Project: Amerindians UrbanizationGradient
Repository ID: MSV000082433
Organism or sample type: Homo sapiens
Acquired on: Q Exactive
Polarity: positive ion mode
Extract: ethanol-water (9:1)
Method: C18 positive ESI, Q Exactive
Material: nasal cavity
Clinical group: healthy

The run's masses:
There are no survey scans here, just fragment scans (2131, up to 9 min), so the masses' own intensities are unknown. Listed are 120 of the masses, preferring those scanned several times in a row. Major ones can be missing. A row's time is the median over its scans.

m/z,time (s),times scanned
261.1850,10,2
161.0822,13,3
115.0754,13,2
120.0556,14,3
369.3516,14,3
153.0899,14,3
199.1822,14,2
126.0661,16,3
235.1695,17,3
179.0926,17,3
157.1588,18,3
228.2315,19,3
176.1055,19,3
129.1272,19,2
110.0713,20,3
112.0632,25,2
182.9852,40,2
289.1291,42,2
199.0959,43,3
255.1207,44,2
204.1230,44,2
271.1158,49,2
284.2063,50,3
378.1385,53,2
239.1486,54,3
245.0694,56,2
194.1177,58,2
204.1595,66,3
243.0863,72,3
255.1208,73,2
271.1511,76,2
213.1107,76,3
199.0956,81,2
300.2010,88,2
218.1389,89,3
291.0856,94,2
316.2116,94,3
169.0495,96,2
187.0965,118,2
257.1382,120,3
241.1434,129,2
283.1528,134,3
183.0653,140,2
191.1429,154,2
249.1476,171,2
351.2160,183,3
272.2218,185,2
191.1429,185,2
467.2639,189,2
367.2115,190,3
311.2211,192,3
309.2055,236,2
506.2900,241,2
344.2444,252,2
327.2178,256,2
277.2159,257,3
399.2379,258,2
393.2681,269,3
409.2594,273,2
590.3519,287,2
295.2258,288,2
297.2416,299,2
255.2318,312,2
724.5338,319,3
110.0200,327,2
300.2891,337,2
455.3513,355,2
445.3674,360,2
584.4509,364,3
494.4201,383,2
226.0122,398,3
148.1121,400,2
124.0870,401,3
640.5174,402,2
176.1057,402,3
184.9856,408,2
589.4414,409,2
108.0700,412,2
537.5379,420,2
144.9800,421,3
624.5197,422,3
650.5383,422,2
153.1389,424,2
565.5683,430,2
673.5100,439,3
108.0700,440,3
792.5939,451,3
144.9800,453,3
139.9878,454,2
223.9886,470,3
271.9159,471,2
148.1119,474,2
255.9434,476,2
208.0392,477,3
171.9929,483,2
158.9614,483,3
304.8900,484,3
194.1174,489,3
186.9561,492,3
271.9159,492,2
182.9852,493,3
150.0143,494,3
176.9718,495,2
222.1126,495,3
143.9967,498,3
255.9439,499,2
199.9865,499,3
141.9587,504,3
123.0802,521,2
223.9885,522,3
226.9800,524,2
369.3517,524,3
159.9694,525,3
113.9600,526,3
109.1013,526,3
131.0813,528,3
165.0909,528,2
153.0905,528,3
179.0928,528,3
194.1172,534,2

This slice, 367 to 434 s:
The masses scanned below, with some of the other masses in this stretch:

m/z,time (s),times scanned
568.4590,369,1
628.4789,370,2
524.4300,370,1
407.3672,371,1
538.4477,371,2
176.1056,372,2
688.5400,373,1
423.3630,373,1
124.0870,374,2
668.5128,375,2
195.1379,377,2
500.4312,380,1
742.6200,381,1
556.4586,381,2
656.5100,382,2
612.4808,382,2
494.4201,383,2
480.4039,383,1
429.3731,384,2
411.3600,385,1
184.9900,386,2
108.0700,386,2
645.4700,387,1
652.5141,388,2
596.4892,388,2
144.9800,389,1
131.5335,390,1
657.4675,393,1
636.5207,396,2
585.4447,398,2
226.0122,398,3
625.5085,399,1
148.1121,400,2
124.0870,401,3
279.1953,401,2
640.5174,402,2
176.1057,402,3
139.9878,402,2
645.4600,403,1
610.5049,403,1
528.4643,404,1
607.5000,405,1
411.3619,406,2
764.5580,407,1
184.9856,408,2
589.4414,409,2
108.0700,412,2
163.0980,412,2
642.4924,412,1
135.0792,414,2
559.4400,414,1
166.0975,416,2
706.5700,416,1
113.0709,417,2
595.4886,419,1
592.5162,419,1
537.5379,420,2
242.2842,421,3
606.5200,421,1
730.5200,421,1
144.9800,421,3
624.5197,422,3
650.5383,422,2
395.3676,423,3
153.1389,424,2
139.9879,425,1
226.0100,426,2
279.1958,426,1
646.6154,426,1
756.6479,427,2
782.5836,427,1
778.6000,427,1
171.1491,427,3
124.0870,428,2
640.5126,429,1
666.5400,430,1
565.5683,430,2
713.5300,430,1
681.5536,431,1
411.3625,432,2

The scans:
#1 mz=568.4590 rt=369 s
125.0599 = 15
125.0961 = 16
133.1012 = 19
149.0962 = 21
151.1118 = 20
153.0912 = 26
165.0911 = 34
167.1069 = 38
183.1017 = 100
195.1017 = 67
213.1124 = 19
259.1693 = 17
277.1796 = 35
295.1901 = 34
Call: Ion C33H62NO6+, likely [M+NH4]+ of C33H58O6; structure open. Estimated probability 0.97.
Peak assignments:
  125.0599 C7H9O2+
  149.0962 C10H13O+
  151.1118 C10H15O+
  153.0912 C9H13O2+
  165.0911 C10H13O2+
  167.1069 C10H15O2+
  183.1017 C10H15O3+
  195.1017 C11H15O3+
  213.1124 C11H17O4+
  259.1693 C17H23O2+
  277.1796 C17H25O3+
  295.1901 C17H27O4+

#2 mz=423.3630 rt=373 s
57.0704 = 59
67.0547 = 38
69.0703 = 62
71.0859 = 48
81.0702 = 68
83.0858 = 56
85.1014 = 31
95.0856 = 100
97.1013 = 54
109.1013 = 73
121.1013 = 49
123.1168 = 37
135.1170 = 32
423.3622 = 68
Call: Best ion formula, uncertain: C30H47O+. Estimated probability 0.63.
Peak assignments:
  57.0704 C4H9+
  67.0547 C5H7+
  69.0703 C5H9+
  71.0859 C5H11+
  81.0702 C6H9+
  83.0858 C6H11+
  85.1014 C6H13+
  95.0856 C7H11+
  97.1013 C7H13+
  109.1013 C8H13+
  123.1168 C9H15+
  135.1170 C10H15+
  423.3622 C30H47O+ precursor

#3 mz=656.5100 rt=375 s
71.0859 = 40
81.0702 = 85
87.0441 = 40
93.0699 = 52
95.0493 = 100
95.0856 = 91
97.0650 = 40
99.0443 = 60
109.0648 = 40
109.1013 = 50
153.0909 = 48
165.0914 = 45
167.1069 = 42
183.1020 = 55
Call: Ion C37H70NO8+, likely [M+NH4]+ of C37H66O8; structure open. Estimated probability 0.95. Likely class: Fatty Acyls.
Peak assignments:
  71.0859 C5H11+
  81.0702 C6H9+
  87.0441 C4H7O2+
  93.0699 C7H9+
  95.0493 C6H7O+
  95.0856 C7H11+
  97.0650 C6H9O+
  99.0443 C5H7O2+
  109.0648 C7H9O+
  109.1013 C8H13+
  153.0909 C9H13O2+
  165.0914 C10H13O2+
  167.1069 C10H15O2+
  183.1020 C10H15O3+

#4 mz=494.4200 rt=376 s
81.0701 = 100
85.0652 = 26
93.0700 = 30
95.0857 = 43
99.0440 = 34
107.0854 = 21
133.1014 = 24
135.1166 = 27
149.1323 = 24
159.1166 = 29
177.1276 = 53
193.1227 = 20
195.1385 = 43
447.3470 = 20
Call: Ion C30H56NO4+, likely [M+NH4]+ of C30H52O4; structure open. Estimated probability 0.93.
Peak assignments:
  81.0701 C6H9+
  85.0652 C5H9O+
  93.0700 C7H9+
  95.0857 C7H11+
  99.0440 C5H7O2+
  107.0854 C8H11+
  135.1166 C10H15+
  149.1323 C11H17+
  159.1166 C12H15+
  177.1276 C12H17O+
  193.1227 C12H17O2+
  195.1385 C12H19O2+

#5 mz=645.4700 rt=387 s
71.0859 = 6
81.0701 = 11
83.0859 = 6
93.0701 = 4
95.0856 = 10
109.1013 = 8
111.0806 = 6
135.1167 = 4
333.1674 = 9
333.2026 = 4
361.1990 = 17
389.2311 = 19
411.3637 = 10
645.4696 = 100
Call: Ion C37H66NaO7+, likely [M+Na]+ of C37H66O7; structure open. Estimated probability 0.96.
Peak assignments:
  71.0859 C5H11+
  81.0701 C6H9+
  83.0859 C6H11+
  93.0701 C7H9+
  95.0856 C7H11+
  109.1013 C8H13+
  111.0806 C7H11O+
  135.1167 C10H15+
  333.1674 C17H26NaO5+
  333.2026 C18H30NaO4+
  361.1990 C19H30NaO5+
  389.2311 C21H34NaO5+
  411.3637 C29H47O+
  645.4696 C37H66NaO7+ precursor

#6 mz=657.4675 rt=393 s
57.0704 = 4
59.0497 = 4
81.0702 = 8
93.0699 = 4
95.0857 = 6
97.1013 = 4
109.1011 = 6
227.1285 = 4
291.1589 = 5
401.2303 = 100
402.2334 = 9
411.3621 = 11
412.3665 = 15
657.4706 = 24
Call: Ion C38H66NaO7+, likely [M+Na]+ of C38H66O7; structure open. Estimated probability 0.92.
Peak assignments:
  81.0702 C6H9+
  95.0857 C7H11+
  97.1013 C7H13+
  109.1011 C8H13+
  227.1285 C12H19O4+
  291.1589 C17H23O4+
  401.2303 C22H34NaO5+
  657.4706 C38H66NaO7+ precursor

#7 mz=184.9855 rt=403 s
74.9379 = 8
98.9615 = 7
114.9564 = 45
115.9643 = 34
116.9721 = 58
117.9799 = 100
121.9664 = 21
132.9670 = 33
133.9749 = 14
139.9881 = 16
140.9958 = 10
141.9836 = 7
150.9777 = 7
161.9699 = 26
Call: Reads as inorganic or metal-containing ion. Estimated probability 0.80.

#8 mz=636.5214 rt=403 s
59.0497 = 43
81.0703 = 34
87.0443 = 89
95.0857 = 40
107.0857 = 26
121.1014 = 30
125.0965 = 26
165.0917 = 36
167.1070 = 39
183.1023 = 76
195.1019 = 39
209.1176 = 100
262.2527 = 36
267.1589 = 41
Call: Candidate ion formulas, none certain: C38H70NO6+ 0.59. Under C38H70NO6+: fragments: 267.1589 C15H23O4+, 262.2527 C18H32N+, 209.1176 C12H17O3+, 195.1019 C11H15O3+, 183.1023 C10H15O3+, 167.1070 C10H15O2+, 165.0917 C10H13O2+, 107.0857 C8H11+, 95.0857 C7H11+, 87.0443 C4H7O2+, 81.0703 C6H9+, 59.0497 C3H7O+. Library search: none.

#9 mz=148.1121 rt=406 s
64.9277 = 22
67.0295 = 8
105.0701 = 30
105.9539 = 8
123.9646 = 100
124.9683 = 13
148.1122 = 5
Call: Ion formula C10H14N+; adduct and structure open. This scan alone may not settle the call. Some main peaks are unassigned, so the spectrum may be mixed.

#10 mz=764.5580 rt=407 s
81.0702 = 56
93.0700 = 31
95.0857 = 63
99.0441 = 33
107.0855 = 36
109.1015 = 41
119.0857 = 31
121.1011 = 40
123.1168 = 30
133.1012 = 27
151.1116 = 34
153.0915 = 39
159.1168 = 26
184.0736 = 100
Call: Lipid: PC O-36:6 (C44H78NO7P, [M+H]+). Sum composition; the individual chains are not resolved.
Peak assignments:
  81.0702 C6H9+
  93.0700 C7H9+
  95.0857 C7H11+
  99.0441 C5H7O2+
  107.0855 C8H11+
  109.1015 C8H13+
  119.0857 C9H11+
  123.1168 C9H15+
  151.1116 C10H15O+
  153.0915 C9H13O2+
  159.1168 C12H15+
  184.0736 C5H15NO4P+

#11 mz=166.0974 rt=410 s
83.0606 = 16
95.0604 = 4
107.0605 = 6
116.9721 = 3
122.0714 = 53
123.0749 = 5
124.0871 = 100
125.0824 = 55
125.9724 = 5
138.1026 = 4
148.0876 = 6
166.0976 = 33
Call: Ion C8H12N3O+, likely [M+H]+ of C8H11N3O; structure open. Estimated probability 0.89.
Peak assignments:
  83.0606 C4H7N2+ (loss of C4H5NO)
  107.0605 C6H7N2+ (loss of C2H5NO)
  122.0714 C6H8N3+ (loss of C2H4O)
  124.0871 C6H10N3+ (loss of C2H2O)
  138.1026 C7H12N3+ (loss of CO)
  148.0876 C8H10N3+ (loss of H2O)
  166.0976 C8H12N3O+ precursor
Structure candidates for C8H11N3O [M+H]+, most likely first:
  N-[(2-methylpyrimidin-4-yl)methyl]acetamide, CC(=O)NCc1ccnc(C)n1, p=0.05
  CC(=O)Cc1cnc(C)nc1N (in silico), p=0.05
  Cc1ncc(CCC=O)c(N)n1 (in silico), p=0.03
  something else, p=0.87

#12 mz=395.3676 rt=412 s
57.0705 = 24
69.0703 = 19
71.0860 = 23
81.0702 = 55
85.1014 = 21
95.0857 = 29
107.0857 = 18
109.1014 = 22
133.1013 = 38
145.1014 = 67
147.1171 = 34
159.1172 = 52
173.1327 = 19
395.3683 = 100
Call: Ion C29H47+, likely [M+H-2H2O]+ of C29H50O2; structure open. Estimated probability 0.86. Likely class: Steroids and steroid derivatives.
Peak assignments:
  57.0705 C4H9+
  69.0703 C5H9+
  71.0860 C5H11+
  81.0702 C6H9+
  85.1014 C6H13+
  95.0857 C7H11+
  107.0857 C8H11+
  109.1014 C8H13+
  145.1014 C11H13+
  147.1171 C11H15+
  159.1172 C12H15+
  173.1327 C13H17+
  395.3683 C29H47+ precursor

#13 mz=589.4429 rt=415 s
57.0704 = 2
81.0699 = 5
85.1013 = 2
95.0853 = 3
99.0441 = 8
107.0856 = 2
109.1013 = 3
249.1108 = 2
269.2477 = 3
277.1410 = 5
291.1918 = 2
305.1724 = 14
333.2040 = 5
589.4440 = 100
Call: Fragments with one fitting formula: 109.1013 C8H13+, 107.0856 C8H11+, 95.0853 C7H11+, 85.1013 C6H13+, 81.0699 C6H9+, 57.0704 C4H9+. Candidate ion formulas, none certain: C31H61N2O8+ 0.33; C34H62NaO6+ 0.09. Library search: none.

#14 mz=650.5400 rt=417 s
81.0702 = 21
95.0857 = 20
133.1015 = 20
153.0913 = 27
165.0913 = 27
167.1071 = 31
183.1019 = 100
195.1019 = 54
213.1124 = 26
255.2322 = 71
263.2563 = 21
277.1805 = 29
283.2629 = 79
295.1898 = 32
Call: Fragments with one fitting formula: 95.0857 C7H11+, 81.0702 C6H9+. No formula scored well. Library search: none.

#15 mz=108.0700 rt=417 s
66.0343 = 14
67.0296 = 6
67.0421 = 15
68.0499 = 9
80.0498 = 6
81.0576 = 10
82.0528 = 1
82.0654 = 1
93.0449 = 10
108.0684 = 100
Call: Fragments with one fitting formula: 93.0449 C5H5N2+, 80.0498 C5H6N+, 68.0499 C4H6N+, 67.0296 C3H3N2+, 66.0343 C4H4N+. No formula scored well. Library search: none.

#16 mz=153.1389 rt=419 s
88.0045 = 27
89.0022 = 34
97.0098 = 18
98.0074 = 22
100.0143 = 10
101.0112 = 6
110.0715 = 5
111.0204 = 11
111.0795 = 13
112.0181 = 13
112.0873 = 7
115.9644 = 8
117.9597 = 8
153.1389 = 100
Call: Ion formula C9H17N2+; adduct and structure open. This ion alone may not settle the call. Some main peaks are unassigned, so the spectrum may be mixed.

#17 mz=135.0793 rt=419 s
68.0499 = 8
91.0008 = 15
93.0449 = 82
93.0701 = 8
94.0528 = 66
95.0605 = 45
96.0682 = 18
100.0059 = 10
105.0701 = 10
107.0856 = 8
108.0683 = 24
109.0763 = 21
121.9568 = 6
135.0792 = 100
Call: Neutral losses: HCN to 108.0683, CO to 107.0856. Fragments with one fitting formula: 107.0856 C8H11+, 105.0701 C8H9+, 95.0605 C5H7N2+, 93.0701 C7H9+, 93.0449 C5H5N2+, 68.0499 C4H6N+. No formula scored well. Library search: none.

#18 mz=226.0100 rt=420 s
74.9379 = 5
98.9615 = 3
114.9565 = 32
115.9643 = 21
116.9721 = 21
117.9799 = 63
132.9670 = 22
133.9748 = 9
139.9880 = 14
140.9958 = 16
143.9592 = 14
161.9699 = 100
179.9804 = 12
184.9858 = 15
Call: Reads as inorganic or metal-containing ion. Estimated probability 0.80.

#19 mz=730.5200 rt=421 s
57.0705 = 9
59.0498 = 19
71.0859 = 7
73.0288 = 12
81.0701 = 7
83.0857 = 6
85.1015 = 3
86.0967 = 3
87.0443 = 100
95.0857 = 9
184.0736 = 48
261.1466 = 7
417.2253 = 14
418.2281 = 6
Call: Fragments with one fitting formula: 95.0857 C7H11+, 87.0443 C4H7O2+, 83.0857 C6H11+, 81.0701 C6H9+, 73.0288 C3H5O2+, 71.0859 C5H11+, 59.0498 C3H7O+, 57.0705 C4H9+. No formula scored well. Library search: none.

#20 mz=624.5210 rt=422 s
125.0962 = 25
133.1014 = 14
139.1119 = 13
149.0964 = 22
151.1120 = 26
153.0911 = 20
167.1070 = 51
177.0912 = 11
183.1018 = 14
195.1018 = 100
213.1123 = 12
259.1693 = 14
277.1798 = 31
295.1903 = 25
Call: Best ion formula, uncertain: C37H70NO6+. Estimated probability 0.52.
Peak assignments:
  139.1119 C9H15O+
  149.0964 C10H13O+
  151.1120 C10H15O+
  153.0911 C9H13O2+
  167.1070 C10H15O2+
  177.0912 C11H13O2+
  183.1018 C10H15O3+
  195.1018 C11H15O3+
  213.1123 C11H17O4+
  259.1693 C17H23O2+
  277.1798 C17H25O3+
  295.1903 C17H27O4+

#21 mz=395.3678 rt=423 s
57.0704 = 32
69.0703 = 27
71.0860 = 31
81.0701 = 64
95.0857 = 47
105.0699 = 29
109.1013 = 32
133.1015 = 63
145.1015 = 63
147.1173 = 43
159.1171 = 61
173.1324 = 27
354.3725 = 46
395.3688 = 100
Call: Ion C29H47+, likely [M+H-2H2O]+ of C29H50O2; structure open. Estimated probability 0.86.
Peak assignments:
  57.0704 C4H9+
  69.0703 C5H9+
  71.0860 C5H11+
  81.0701 C6H9+
  95.0857 C7H11+
  105.0699 C8H9+
  109.1013 C8H13+
  145.1015 C11H13+
  147.1173 C11H15+
  159.1171 C12H15+
  173.1324 C13H17+
  395.3688 C29H47+ precursor

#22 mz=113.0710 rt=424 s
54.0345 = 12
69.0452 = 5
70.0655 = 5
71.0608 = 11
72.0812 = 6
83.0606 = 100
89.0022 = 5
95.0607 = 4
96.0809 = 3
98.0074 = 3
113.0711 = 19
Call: Ion C5H9N2O+, likely [M+H]+ of C5H8N2O; structure open. Estimated probability 0.76.
Peak assignments:
  54.0345 C3H4N+ (loss of C2H5NO)
  69.0452 C3H5N2+ (loss of C2H4O)
  70.0655 C4H8N+ (loss of HNCO)
  71.0608 C3H7N2+ (loss of C2H2O)
  83.0606 C4H7N2+ (loss of CH2O)
  113.0711 C5H9N2O+ precursor

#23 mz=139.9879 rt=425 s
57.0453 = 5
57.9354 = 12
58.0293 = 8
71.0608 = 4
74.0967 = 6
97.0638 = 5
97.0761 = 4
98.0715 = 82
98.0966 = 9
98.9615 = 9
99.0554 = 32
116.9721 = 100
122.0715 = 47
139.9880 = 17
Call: Reads as inorganic or metal-containing ion. This scan alone may not settle the call. Estimated probability 0.78.

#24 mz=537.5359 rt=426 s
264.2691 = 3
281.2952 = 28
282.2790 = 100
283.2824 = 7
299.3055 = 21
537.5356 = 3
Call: Tentatively N-[2-(hexadecanoylamino)ethyl]hexadecanamide, CCCCCCCCCCCCCCCC(=O)NCCNC(=O)CCCCCCCCCCCCCCC or a related isomer (C34H68N2O2, [M+H]+). Estimated probability 0.68.
Peak assignments:
  281.2952 C18H37N2+
  282.2790 C18H36NO+
  299.3055 C18H39N2O+
  537.5356 C34H69N2O2+ precursor

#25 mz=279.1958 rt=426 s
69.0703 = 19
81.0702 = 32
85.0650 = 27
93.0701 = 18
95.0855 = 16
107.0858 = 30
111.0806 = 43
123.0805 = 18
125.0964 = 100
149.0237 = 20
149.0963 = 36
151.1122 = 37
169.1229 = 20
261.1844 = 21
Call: Ion formula C17H27O3+; adduct and structure open. Estimated probability 1.00.
Peak assignments:
  69.0703 C5H9+
  81.0702 C6H9+
  85.0650 C5H9O+
  93.0701 C7H9+
  95.0855 C7H11+
  107.0858 C8H11+
  111.0806 C7H11O+
  149.0963 C10H13O+
  151.1122 C10H15O+
  169.1229 C10H17O2+
  261.1844 C17H25O2+ (loss of H2O)

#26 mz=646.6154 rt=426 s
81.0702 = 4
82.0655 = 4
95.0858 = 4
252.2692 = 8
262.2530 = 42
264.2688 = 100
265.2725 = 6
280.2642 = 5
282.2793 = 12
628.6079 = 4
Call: Cer 42:3;O2, C42H79NO3, [M+H]+; ceramide by its class-specific fragments. Only the total of carbons and double bonds is known.
Peak assignments:
  81.0702 C6H9+
  82.0655 C5H8N+
  95.0858 C7H11+
  252.2692 C17H34N+
  262.2530 C18H32N+
  264.2688 C18H34N+
  280.2642 C18H34NO+
  282.2793 C18H36NO+

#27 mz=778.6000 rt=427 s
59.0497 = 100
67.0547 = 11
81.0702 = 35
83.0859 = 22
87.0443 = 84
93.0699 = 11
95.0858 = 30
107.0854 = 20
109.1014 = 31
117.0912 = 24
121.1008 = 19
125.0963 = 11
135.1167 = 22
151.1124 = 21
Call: Best ion formula, uncertain: C42H85NO9P+. This ion alone may not settle the call. Estimated probability 0.56.
Peak assignments:
  59.0497 C3H7O+
  67.0547 C5H7+
  81.0702 C6H9+
  83.0859 C6H11+
  87.0443 C4H7O2+
  93.0699 C7H9+
  95.0858 C7H11+
  107.0854 C8H11+
  109.1014 C8H13+
  117.0912 C6H13O2+
  135.1167 C10H15+
  151.1124 C10H15O+

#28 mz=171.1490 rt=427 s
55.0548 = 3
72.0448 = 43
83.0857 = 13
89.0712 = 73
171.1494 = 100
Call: Ion C9H19N2O+, likely [M+H]+ of C9H18N2O; structure open. Estimated probability 0.91.
Peak assignments:
  55.0548 C4H7+
  72.0448 C3H6NO+ (loss of C6H13N)
  83.0857 C6H11+ (loss of C3H8N2O)
  89.0712 C3H9N2O+ (loss of C6H10)
  171.1494 C9H19N2O+ precursor
Structure candidates for C9H18N2O [M+H]+, most likely first:
  3-Cyclohexyl-1,1-dimethylurea, CN(C)C(=O)NC1CCCCC1, p=0.28
  something else, p=0.72

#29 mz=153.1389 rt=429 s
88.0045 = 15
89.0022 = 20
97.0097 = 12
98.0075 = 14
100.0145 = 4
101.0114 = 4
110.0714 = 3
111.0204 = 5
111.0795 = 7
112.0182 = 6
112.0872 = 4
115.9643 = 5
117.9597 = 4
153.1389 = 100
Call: Best ion formula, uncertain: C9H17N2+. This ion alone may not settle the call.

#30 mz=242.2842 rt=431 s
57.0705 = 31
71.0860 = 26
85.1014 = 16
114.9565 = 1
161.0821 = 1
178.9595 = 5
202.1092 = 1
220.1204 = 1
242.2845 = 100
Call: Ion formula C16H36N+; adduct and structure open. Estimated probability 1.00.
Peak assignments:
  57.0705 C4H9+
  71.0860 C5H11+
  85.1014 C6H13+
  242.2845 C16H36N+ precursor

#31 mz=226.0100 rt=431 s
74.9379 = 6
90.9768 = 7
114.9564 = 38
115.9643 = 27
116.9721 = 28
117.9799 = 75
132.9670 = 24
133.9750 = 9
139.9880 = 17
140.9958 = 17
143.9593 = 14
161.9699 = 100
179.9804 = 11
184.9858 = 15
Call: Reads as inorganic or metal-containing ion. Estimated probability 0.80.

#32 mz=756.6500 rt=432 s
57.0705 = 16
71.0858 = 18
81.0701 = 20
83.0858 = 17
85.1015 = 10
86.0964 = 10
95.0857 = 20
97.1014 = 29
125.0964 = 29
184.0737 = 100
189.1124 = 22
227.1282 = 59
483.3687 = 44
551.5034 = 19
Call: Fragments with one fitting formula: 97.1014 C7H13+, 95.0857 C7H11+, 86.0964 C5H12N+, 85.1015 C6H13+, 83.0858 C6H11+, 81.0701 C6H9+, 71.0858 C5H11+, 57.0705 C4H9+. No formula scored well. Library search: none.

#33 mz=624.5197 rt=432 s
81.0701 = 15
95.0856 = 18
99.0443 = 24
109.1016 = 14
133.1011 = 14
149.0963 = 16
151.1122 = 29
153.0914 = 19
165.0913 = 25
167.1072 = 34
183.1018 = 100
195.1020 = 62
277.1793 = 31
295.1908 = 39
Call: Best ion formula, uncertain: C37H70NO6+. Estimated probability 0.52.
Peak assignments:
  81.0701 C6H9+
  95.0856 C7H11+
  99.0443 C5H7O2+
  109.1016 C8H13+
  149.0963 C10H13O+
  151.1122 C10H15O+
  153.0914 C9H13O2+
  165.0913 C10H13O2+
  167.1072 C10H15O2+
  183.1018 C10H15O3+
  195.1020 C11H15O3+
  277.1793 C17H25O3+
  295.1908 C17H27O4+

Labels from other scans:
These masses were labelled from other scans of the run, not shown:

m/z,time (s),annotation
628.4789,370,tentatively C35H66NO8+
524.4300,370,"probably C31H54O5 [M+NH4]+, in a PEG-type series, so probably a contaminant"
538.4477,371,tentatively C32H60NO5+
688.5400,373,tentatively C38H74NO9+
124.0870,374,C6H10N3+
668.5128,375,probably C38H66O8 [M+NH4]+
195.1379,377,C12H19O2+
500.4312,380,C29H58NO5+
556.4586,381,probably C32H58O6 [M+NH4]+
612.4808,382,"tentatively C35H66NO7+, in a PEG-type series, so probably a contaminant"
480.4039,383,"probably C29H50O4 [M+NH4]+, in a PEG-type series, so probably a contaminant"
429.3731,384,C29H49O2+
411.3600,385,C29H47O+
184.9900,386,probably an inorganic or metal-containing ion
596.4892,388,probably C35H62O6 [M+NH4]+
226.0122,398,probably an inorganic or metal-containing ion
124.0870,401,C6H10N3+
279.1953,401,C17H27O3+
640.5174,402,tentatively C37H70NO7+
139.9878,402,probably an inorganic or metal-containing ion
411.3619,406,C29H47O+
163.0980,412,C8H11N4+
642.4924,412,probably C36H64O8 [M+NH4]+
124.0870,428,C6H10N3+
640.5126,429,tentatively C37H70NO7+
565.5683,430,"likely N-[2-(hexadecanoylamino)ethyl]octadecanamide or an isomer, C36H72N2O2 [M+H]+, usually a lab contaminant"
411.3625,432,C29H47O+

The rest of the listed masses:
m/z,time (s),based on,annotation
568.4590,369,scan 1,"probably C33H58O6 [M+NH4]+, in a PEG-type series, so probably a contaminant"
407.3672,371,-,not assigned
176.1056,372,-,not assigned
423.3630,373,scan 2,tentatively C30H47O+
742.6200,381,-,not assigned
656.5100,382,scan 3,"probably C37H66O8 [M+NH4]+, in a PEG-type series, so probably a contaminant"
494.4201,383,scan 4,probably C30H52O4 [M+NH4]+
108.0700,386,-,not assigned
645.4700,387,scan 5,probably C37H66O7 [M+Na]+
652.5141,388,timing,probably [M+NH4]+ of the molecule that gives 657.4675 (C38H66O7)
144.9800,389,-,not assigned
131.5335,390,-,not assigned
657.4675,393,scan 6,probably C38H66O7 [M+Na]+
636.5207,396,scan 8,not assigned
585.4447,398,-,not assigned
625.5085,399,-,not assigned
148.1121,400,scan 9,probably C10H14N+ (the spectrum may be mixed)
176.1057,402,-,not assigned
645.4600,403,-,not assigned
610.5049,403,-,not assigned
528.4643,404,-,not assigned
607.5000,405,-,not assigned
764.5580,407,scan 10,"PC O-36:6, C44H78NO7P [M+H]+"
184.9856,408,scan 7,probably an inorganic or metal-containing ion
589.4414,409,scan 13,not assigned
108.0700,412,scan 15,not assigned
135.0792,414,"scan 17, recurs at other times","not assigned (perhaps background, or a peak's tail)"
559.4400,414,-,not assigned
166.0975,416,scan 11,probably C8H11N3O [M+H]+
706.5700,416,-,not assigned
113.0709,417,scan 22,probably C5H8N2O [M+H]+
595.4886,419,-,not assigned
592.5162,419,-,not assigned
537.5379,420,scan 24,"tentatively N-[2-(hexadecanoylamino)ethyl]hexadecanamide or an isomer, C34H68N2O2 [M+H]+, usually a lab contaminant"
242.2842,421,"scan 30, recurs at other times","C16H36N+ (perhaps background, or a peak's tail)"
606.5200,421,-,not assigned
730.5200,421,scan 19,not assigned
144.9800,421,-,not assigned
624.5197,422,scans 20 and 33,tentatively C37H70NO6+
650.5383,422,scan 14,not assigned
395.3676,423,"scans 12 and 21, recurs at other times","probably C29H50O2 [M+H-2H2O]+ (perhaps background, or a peak's tail)"
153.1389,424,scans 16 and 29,probably C9H17N2+ (the spectrum may be mixed)
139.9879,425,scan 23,probably an inorganic or metal-containing ion
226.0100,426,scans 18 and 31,probably an inorganic or metal-containing ion
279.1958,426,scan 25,C17H27O3+
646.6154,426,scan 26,"Cer 42:3;O2, C42H79NO3 [M+H]+"
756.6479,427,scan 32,not assigned
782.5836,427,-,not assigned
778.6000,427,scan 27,tentatively C42H85NO9P+
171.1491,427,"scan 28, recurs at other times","probably C9H18N2O [M+H]+ (perhaps background, or a peak's tail)"
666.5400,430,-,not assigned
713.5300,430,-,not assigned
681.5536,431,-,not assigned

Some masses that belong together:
- At 393 s, 2 masses probably come from one molecule, C38H66O7: 657.4675 [M+Na]+ and 652.5141 [M+NH4]+.